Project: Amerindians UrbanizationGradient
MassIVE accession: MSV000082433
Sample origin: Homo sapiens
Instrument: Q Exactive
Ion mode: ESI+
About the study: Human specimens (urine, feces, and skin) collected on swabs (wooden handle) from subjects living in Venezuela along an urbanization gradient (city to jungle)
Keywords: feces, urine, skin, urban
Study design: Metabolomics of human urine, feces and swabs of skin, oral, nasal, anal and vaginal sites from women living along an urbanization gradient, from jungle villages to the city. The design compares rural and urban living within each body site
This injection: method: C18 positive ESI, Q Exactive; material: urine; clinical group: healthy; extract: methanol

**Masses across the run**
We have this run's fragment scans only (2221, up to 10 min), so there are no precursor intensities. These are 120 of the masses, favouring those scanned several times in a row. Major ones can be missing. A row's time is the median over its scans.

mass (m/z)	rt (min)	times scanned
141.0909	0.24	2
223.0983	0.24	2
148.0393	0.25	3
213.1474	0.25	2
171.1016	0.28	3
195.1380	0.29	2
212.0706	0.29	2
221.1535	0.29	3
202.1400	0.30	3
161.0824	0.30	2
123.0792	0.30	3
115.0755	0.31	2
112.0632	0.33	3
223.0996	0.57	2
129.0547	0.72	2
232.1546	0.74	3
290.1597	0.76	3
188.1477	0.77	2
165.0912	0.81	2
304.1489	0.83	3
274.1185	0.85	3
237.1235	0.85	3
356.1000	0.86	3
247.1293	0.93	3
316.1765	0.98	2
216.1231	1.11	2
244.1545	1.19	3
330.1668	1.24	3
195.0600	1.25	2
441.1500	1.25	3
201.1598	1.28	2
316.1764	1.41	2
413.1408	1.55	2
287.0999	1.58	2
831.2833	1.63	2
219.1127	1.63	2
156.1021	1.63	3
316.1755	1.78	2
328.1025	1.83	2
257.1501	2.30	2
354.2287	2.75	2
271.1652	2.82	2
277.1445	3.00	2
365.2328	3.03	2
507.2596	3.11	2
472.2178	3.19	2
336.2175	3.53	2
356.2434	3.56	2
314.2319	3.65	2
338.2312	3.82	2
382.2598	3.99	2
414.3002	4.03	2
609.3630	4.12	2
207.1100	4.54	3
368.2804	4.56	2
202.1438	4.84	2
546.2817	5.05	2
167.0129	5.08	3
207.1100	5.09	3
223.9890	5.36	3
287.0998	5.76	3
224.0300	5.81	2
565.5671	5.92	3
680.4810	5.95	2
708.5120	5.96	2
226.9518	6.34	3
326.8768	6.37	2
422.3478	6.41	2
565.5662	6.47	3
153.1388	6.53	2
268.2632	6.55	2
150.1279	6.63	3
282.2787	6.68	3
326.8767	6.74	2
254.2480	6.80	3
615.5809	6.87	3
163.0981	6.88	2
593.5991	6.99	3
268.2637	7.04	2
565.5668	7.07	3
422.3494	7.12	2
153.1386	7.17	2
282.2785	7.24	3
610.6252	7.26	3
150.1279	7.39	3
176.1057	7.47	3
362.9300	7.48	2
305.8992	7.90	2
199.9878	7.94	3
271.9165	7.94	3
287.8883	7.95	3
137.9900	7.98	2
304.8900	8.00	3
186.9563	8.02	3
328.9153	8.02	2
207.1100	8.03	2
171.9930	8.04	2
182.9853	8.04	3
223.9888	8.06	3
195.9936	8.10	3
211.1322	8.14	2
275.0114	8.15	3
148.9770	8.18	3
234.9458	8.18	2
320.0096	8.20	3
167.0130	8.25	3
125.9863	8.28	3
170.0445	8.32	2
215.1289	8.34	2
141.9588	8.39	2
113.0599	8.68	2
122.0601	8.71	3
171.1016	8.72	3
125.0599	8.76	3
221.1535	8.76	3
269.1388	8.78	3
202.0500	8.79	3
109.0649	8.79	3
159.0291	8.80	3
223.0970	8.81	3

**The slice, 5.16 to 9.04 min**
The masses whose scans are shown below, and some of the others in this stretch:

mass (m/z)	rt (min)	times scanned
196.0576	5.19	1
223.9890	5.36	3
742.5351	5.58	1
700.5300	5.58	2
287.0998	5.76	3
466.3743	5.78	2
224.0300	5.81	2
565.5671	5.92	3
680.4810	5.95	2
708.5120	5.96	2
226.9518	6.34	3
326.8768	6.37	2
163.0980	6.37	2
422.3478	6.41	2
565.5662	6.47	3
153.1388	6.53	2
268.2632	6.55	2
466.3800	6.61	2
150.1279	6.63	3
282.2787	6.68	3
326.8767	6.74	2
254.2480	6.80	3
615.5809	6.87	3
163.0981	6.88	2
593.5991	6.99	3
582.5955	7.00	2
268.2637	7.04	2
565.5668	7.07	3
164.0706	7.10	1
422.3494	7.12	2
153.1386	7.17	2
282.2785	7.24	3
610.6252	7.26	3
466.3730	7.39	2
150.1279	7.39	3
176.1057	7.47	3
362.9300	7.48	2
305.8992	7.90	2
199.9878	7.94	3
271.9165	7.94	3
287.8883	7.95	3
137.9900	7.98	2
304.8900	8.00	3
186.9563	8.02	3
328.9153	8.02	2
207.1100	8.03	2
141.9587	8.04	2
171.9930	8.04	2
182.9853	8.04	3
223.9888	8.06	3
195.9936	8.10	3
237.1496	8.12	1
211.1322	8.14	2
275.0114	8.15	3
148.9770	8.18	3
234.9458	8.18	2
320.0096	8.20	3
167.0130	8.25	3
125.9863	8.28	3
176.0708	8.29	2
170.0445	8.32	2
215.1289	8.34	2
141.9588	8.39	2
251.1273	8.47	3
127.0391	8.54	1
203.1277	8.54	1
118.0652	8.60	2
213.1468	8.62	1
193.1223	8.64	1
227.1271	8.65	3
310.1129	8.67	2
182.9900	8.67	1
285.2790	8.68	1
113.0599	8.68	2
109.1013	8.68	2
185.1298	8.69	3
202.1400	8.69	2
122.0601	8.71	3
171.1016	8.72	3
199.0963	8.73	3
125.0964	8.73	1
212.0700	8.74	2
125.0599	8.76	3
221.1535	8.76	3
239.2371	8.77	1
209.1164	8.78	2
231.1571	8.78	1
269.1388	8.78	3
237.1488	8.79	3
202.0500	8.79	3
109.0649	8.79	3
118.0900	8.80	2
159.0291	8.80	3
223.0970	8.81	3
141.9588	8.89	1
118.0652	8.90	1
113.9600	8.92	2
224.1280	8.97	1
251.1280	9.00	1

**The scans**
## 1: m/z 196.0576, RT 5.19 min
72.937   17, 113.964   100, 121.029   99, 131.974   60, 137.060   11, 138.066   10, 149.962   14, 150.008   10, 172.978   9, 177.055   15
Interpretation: Fragments with one fitting formula: 138.066 C6H8N3O+.

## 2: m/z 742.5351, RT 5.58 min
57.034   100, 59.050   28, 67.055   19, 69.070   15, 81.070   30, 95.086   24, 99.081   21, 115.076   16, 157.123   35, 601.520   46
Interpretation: [M+H]+ of PE 36:3, C41H76NO8P (rule-based lipid annotation). Only the total of carbons and double bonds is known.
Peaks: 57.034 = C3H5O+ | 59.050 = C3H7O+ | 67.055 = C5H7+ | 69.070 = C5H9+ | 81.070 = C6H9+ | 95.086 = C7H11+ | 99.081 = C6H11O+ | 115.076 = C6H11O2+ | 157.123 = C9H17O2+ | 601.520 = C39H69O4+

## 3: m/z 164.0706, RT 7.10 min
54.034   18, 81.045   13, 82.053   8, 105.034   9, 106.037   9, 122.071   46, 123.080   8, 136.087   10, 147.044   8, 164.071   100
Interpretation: Best ion formula, uncertain: C9H10NO2+.

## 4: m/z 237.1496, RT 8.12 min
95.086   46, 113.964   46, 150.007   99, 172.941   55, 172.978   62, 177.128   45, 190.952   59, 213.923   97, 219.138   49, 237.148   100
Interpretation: Best ion formula, uncertain: C14H21O3+. Some main peaks are unassigned, so the spectrum may be mixed.

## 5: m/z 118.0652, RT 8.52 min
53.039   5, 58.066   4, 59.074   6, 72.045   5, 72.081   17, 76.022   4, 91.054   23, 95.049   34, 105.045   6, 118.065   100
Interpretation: Composition C8H8N+; not identified further.

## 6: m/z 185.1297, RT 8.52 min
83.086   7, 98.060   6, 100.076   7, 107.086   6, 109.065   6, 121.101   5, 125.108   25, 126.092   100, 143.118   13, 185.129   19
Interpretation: Tentatively N-[3-(2-oxopyrrolidin-1-yl)propyl]acetamide, CC(=O)NCCCN1CCCC1=O or a related isomer (C9H16N2O2, [M+H]+).
Peaks: 83.086 = C6H11+ | 98.060 = C5H8NO+ (C4H9NO lost) | 100.076 = C5H10NO+ (C4H7NO lost) | 107.086 = C8H11+ (CH6N2O2 lost) | 109.065 = C7H9O+ (C2H8N2O lost) | 125.108 = C7H13N2+ (C2H4O2 lost) | 126.092 = C7H12NO+ (C2H5NO lost) | 143.118 = C7H15N2O+ (C2H2O lost) | 185.129 = precursor
Candidates for C9H16N2O2 [M+H]+, with the chance of each: N-[3-(2-oxopyrrolidin-1-yl)propyl]acetamide, CC(=O)NCCCN1CCCC1=O (0.43) | something else (0.57)

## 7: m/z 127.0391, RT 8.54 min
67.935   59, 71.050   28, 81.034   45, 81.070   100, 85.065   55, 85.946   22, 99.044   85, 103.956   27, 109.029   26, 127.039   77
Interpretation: Composition C6H7O3+; not identified further.

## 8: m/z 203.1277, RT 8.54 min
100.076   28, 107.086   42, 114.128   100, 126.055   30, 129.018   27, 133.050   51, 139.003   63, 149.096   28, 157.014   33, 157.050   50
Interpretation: Mass differences fit 3 H2O to 149.096.

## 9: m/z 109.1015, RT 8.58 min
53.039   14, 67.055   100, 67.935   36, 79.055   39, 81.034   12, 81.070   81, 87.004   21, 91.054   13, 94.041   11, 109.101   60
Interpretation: Composition C8H13+; not identified further. A better scan would help confirm this.
Peaks: 53.039 = C4H5+ (C4H8 lost) | 67.055 = C5H7+ (C3H6 lost) | 79.055 = C6H7+ (C2H6 lost) | 81.070 = C6H9+ (C2H4 lost) | 109.101 = precursor
Candidates for C8H12 [M+H]+, with the chance of each: 4-Vinylcyclohexene, C=CC1CC=CCC1 (0.05) | 1,3-Octadiene, C1=CCCCCC=C1 (0.04) | something else (0.91)

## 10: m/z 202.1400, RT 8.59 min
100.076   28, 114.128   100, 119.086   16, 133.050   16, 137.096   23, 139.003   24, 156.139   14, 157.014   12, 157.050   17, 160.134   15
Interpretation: No annotation.

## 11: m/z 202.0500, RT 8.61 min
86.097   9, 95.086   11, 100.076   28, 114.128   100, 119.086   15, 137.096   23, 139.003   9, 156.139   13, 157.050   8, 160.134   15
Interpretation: Unassigned.

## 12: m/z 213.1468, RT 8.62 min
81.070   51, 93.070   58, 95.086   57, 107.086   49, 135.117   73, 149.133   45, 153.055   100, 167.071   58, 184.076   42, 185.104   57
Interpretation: Fragments with one fitting formula: 135.117 C10H15+, 107.086 C8H11+, 95.086 C7H11+, 93.070 C7H9+.

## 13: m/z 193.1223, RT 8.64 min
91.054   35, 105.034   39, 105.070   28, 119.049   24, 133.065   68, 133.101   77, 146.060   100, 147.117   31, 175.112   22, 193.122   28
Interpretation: Composition C12H17O2+; not identified further.
Peaks: 91.054 = C7H7+ | 105.034 = C7H5O+ (C5H12O lost) | 105.070 = C8H9+ (C4H8O2 lost) | 119.049 = C8H7O+ (C4H10O lost) | 133.065 = C9H9O+ (C3H8O lost) | 133.101 = C10H13+ (C2H4O2 lost) | 147.117 = C11H15+ (CH2O2 lost) | 175.112 = C12H15O+ (H2O lost) | 193.122 = precursor
Candidates, with the chance of each: Jasmonic acid, CCC=CCC1C(=O)CCC1CC(=O)O as [M+H-H2O]+ (0.27) | CC1(C)C2CC=C(C=CC(=O)O)C1C2 as [M+H]+ (0.08) | something else (0.65)

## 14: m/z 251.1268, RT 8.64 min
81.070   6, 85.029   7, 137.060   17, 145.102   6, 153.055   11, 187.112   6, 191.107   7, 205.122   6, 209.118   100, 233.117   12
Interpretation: Likely formula C14H18O4 ([M+H]+, ion C14H19O4+).
Peaks: 81.070 = C6H9+ | 85.029 = C4H5O2+ | 137.060 = C8H9O2+ | 145.102 = C11H13+ | 153.055 = C8H9O3+ (C6H10O lost) | 187.112 = C13H15O+ (CH2O2 + H2O lost) | 191.107 = C12H15O2+ (C2H4O2 lost) | 205.122 = C13H17O2+ (CH2O2 lost) | 209.118 = C12H17O3+ (C2H2O lost) | 233.117 = C14H17O3+ (H2O lost)

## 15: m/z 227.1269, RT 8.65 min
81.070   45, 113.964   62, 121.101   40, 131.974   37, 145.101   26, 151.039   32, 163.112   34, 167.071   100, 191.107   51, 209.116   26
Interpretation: Mass differences fit H2O to 209.116, 2 H2O to 191.107. Fragments with one fitting formula: 163.112 C11H15O+, 121.101 C9H13+, 81.070 C6H9+.

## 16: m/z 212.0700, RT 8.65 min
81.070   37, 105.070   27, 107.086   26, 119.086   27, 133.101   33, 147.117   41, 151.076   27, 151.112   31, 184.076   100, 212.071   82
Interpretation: Mass differences fit CO to 184.076. Fragments with one fitting formula: 133.101 C10H13+, 119.086 C9H11+, 105.070 C8H9+, 81.070 C6H9+.

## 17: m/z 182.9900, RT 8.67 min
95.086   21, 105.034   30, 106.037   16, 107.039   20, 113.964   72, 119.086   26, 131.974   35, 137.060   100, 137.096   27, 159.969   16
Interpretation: Likely inorganic or metal-containing ion. A better scan would help confirm this.

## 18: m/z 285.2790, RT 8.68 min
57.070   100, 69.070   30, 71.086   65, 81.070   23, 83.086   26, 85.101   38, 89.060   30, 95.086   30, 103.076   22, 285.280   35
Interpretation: [M+H]+ of C18H36O2; probably stearic acid, CCCCCCCCCCCCCCCCCC(=O)O or a near isomer.
Peaks: 57.070 = C4H9+ | 69.070 = C5H9+ | 71.086 = C5H11+ | 81.070 = C6H9+ | 83.086 = C6H11+ | 85.101 = C6H13+ | 95.086 = C7H11+ | 103.076 = C5H11O2+ | 285.280 = precursor
Candidates for C18H36O2 [M+H]+, with the chance of each: stearic acid, CCCCCCCCCCCCCCCCCC(=O)O (0.25) | ethyl hexadecanoate, CCCCCCCCCCCCCCCC(=O)OCC (0.06) | something else (0.69)

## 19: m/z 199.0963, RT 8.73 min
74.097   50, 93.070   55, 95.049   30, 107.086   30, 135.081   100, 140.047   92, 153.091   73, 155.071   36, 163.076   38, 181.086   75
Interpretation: Likely formula C10H14O4 ([M+H]+, ion C10H15O4+).
Peaks: 93.070 = C7H9+ | 95.049 = C6H7O+ | 107.086 = C8H11+ (C2H4O4 lost) | 135.081 = C9H11O+ (CH2O2 + H2O lost) | 140.047 = C7H8O3+• | 153.091 = C9H13O2+ (CH2O2 lost) | 155.071 = C8H11O3+ (C2H4O lost) | 163.076 = C10H11O2+ (2 H2O lost) | 181.086 = C10H13O3+ (H2O lost)

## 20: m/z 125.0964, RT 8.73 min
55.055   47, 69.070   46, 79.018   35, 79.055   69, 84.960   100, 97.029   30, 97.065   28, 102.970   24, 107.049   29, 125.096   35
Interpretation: Composition C8H13O+; not identified further.
Peaks: 55.055 = C4H7+ (C4H6O lost) | 69.070 = C5H9+ (C3H4O lost) | 79.055 = C6H7+ (C2H6O lost) | 97.065 = C6H9O+ (C2H4 lost) | 125.096 = precursor

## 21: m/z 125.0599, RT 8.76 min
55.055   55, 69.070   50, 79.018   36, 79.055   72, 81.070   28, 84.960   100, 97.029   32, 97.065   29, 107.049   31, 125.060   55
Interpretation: Likely formula C7H8O2 ([M+H]+, ion C7H9O2+).
Peaks: 55.055 = C4H7+ (C3H2O2 lost) | 69.070 = C5H9+ (C2O2 lost) | 79.018 = C5H3O+ (C2H6O lost) | 79.055 = C6H7+ (CH2O2 lost) | 81.070 = C6H9+ (CO2 lost) | 97.029 = C5H5O2+ (C2H4 lost) | 97.065 = C6H9O+ (CO lost) | 107.049 = C7H7O+ (H2O lost) | 125.060 = precursor

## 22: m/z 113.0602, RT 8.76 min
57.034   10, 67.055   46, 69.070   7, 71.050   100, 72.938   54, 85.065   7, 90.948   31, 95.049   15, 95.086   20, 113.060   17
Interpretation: Likely formula C6H8O2 ([M+H]+, ion C6H9O2+).
Peaks: 57.034 = C3H5O+ (C3H4O lost) | 67.055 = C5H7+ (CH2O2 lost) | 69.070 = C5H9+ (CO2 lost) | 71.050 = C4H7O+ (C2H2O lost) | 85.065 = C5H9O+ (CO lost) | 95.049 = C6H7O+ (H2O lost) | 113.060 = precursor

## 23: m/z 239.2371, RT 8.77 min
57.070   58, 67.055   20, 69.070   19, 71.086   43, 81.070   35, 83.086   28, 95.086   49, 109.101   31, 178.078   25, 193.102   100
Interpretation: Composition C16H31O+; not identified further.
Peaks: 57.070 = C4H9+ | 67.055 = C5H7+ | 69.070 = C5H9+ | 71.086 = C5H11+ | 81.070 = C6H9+ | 83.086 = C6H11+ | 95.086 = C7H11+ | 109.101 = C8H13+

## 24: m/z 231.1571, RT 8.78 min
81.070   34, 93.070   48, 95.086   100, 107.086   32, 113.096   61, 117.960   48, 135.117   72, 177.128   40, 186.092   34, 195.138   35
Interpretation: No confident match or formula.

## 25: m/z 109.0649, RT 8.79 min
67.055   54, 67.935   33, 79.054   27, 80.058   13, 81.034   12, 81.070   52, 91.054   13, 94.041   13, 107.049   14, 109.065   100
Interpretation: Likely formula C7H8O ([M+H]+, ion C7H9O+).
Peaks: 67.055 = C5H7+ (C2H2O lost) | 79.054 = C6H7+ (CH2O lost) | 81.034 = C5H5O+ (C2H4 lost) | 81.070 = C6H9+ (CO lost) | 91.054 = C7H7+ (H2O lost) | 94.041 = C6H6O+• | 109.065 = precursor

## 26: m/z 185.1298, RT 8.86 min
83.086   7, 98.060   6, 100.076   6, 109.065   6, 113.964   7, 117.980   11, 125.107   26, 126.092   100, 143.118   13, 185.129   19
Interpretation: Likely formula C9H16N2O2 ([M+H]+, ion C9H17N2O2+).
Peaks: 83.086 = C6H11+ | 98.060 = C5H8NO+ (C4H9NO lost) | 100.076 = C5H10NO+ (C4H7NO lost) | 109.065 = C7H9O+ (C2H8N2O lost) | 125.107 = C7H13N2+ (C2H4O2 lost) | 126.092 = C7H12NO+ (C2H5NO lost) | 143.118 = C7H15N2O+ (C2H2O lost) | 185.129 = precursor
Candidates for C9H16N2O2 [M+H]+, with the chance of each: N-[3-(2-oxopyrrolidin-1-yl)propyl]acetamide, CC(=O)NCCCN1CCCC1=O (0.24) | something else (0.76)

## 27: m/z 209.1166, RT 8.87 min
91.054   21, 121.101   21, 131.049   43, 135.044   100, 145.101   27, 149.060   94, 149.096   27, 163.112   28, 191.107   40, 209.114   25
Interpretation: Mass differences fit H2O to 191.107, CH2O2 to 163.112, C2H4O2 to 149.096, CH2O2 + H2O to 145.101. Fragments with one fitting formula: 163.112 C11H15O+, 149.096 C10H13O+, 145.101 C11H13+, 121.101 C9H13+, 91.054 C7H7+.

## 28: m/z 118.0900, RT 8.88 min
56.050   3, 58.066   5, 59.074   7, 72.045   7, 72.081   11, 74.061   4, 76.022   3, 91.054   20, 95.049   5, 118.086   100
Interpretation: Unassigned.

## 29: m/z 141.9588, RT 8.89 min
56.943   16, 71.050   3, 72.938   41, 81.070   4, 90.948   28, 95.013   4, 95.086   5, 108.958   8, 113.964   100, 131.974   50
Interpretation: Likely inorganic or metal-containing ion.

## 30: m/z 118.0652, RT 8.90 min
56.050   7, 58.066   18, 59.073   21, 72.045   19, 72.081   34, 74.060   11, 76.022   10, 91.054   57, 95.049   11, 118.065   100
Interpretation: Composition C8H8N+; not identified further.

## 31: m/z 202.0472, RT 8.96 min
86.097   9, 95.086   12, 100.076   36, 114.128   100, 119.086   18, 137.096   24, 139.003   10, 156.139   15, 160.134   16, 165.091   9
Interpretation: Unassigned.

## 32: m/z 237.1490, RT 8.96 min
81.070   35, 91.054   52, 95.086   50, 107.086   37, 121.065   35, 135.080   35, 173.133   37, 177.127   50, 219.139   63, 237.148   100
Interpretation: Mass differences fit H2O to 219.139, C2H4O2 to 177.127, CH2O2 + H2O to 173.133. Fragments with one fitting formula: 173.133 C13H17+, 107.086 C8H11+, 95.086 C7H11+, 91.054 C7H7+, 81.070 C6H9+.

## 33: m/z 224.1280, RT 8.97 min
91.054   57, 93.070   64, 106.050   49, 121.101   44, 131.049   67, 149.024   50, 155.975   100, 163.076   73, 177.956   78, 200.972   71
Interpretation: Best ion formula, uncertain: C12H18NO3+.
Peaks: 91.054 = C7H7+ | 93.070 = C7H9+ | 121.101 = C9H13+ | 131.049 = C9H7O+ | 163.076 = C10H11O2+ (C2H7NO lost)

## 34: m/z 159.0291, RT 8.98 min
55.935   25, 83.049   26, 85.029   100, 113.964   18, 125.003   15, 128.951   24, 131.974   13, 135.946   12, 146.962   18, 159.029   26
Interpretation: Best ion formula, uncertain: C6H7O5+. The call may need more than this one scan.
Peaks: 85.029 = C4H5O2+ (C2H2O3 lost) | 159.029 = precursor

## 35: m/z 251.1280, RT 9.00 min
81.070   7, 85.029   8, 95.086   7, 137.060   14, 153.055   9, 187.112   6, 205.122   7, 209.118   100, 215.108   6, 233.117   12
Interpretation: Reads as magnesium adduct ion (MgC14H17N3+).

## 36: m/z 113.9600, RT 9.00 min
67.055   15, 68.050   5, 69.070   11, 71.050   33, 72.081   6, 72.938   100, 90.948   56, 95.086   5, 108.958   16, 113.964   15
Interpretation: Likely inorganic or metal-containing ion. A better scan would help confirm this.

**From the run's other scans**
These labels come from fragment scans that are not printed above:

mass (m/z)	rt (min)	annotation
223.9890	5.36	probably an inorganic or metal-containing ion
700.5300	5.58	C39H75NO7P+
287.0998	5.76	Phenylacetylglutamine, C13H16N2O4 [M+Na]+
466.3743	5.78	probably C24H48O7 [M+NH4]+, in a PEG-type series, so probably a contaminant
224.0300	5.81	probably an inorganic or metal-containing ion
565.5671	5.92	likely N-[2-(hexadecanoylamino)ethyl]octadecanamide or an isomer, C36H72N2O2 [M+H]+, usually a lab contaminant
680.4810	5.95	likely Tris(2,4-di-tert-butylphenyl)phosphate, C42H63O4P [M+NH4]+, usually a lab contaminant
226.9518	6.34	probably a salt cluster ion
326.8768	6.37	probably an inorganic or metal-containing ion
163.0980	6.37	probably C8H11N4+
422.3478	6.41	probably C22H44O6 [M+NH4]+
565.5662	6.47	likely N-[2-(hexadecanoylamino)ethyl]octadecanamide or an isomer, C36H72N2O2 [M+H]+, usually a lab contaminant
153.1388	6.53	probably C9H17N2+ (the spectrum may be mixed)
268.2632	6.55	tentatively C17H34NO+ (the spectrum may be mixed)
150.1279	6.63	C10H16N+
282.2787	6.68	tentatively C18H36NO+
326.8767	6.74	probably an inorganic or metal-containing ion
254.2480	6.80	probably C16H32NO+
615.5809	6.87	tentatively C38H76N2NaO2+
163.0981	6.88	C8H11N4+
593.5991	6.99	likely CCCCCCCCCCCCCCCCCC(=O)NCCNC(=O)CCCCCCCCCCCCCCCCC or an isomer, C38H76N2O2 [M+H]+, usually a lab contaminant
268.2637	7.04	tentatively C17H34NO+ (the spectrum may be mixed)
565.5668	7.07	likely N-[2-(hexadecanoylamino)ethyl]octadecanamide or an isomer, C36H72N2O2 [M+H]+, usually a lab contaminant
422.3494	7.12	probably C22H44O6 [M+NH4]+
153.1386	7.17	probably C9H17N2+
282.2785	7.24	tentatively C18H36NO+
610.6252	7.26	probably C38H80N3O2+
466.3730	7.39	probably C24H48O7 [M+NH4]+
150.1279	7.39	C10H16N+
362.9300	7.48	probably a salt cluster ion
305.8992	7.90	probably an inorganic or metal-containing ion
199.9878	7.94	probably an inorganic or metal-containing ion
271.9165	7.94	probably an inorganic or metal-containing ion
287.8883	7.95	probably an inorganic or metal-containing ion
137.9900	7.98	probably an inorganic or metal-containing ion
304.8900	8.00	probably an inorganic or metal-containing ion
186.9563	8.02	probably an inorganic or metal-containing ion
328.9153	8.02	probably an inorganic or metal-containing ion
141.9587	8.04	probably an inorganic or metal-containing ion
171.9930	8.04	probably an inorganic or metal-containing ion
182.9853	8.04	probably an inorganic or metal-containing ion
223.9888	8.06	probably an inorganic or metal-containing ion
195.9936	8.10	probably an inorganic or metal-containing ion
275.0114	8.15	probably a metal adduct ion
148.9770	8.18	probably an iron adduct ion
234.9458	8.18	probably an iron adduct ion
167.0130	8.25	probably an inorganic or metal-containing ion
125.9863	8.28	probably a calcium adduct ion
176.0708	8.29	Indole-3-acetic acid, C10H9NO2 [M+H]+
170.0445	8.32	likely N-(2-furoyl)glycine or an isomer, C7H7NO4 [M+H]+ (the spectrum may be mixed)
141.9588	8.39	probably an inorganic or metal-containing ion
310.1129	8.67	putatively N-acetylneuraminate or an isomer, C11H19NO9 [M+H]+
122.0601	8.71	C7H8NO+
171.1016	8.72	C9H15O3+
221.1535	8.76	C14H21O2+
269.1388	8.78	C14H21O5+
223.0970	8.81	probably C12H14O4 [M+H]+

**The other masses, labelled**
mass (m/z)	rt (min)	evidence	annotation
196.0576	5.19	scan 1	unassigned
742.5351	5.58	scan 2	PE 36:3, C41H76NO8P [M+H]+
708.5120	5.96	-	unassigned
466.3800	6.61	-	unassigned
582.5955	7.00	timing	probably [M+NH4]+ of the molecule that gives 565.5668 (likely N-[2-(hexadecanoylamino)ethyl]octadecanamide or an isomer), usually a lab contaminant
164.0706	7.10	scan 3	tentatively C9H10NO2+
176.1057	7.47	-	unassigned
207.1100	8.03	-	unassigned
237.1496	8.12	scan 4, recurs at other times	tentatively C14H21O3+ (the spectrum may be mixed) (perhaps background, or a peak's tail)
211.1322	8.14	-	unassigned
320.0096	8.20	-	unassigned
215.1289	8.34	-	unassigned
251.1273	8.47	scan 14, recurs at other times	probably C14H18O4 [M+H]+ (perhaps background, or a peak's tail)
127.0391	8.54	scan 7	probably C6H7O3+
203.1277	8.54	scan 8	unassigned
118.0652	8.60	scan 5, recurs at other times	probably C8H8N+ (perhaps background, or a peak's tail)
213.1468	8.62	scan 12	unassigned
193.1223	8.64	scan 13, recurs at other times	C12H17O2+ (perhaps background, or a peak's tail)
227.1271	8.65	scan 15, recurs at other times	unassigned (perhaps background, or a peak's tail)
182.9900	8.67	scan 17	probably an inorganic or metal-containing ion
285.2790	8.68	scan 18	likely stearic acid or an isomer, C18H36O2 [M+H]+
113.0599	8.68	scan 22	probably C6H8O2 [M+H]+
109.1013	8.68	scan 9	probably C8H13+
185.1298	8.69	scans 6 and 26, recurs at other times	tentatively N-[3-(2-oxopyrrolidin-1-yl)propyl]acetamide or an isomer, C9H16N2O2 [M+H]+ (perhaps background, or a peak's tail)
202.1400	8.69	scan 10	unassigned
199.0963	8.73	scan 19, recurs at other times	probably C10H14O4 [M+H]+ (perhaps background, or a peak's tail)
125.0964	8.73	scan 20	C8H13O+
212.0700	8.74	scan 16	unassigned
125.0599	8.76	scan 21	probably C7H8O2 [M+H]+
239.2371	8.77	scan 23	C16H31O+
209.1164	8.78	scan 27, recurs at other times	unassigned (perhaps background, or a peak's tail)
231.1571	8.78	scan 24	unassigned
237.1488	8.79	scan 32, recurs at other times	unassigned (perhaps background, or a peak's tail)
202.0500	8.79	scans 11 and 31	unassigned
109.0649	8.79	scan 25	probably C7H8O [M+H]+
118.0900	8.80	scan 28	unassigned
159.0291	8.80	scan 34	tentatively C6H7O5+
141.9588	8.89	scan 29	probably an inorganic or metal-containing ion
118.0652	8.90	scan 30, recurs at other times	probably C8H8N+ (perhaps background, or a peak's tail)
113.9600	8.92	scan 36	probably an inorganic or metal-containing ion
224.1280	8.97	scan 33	tentatively C12H18NO3+
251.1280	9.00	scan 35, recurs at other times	probably a magnesium adduct ion (perhaps background, or a peak's tail)

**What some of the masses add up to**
- At 7.07 min, 2 masses probably come from one molecule, likely N-[2-(hexadecanoylamino)ethyl]octadecanamide or an isomer (C36H72N2O2), usually a lab contaminant: 565.5668 [M+H]+ and 582.5955 [M+NH4]+.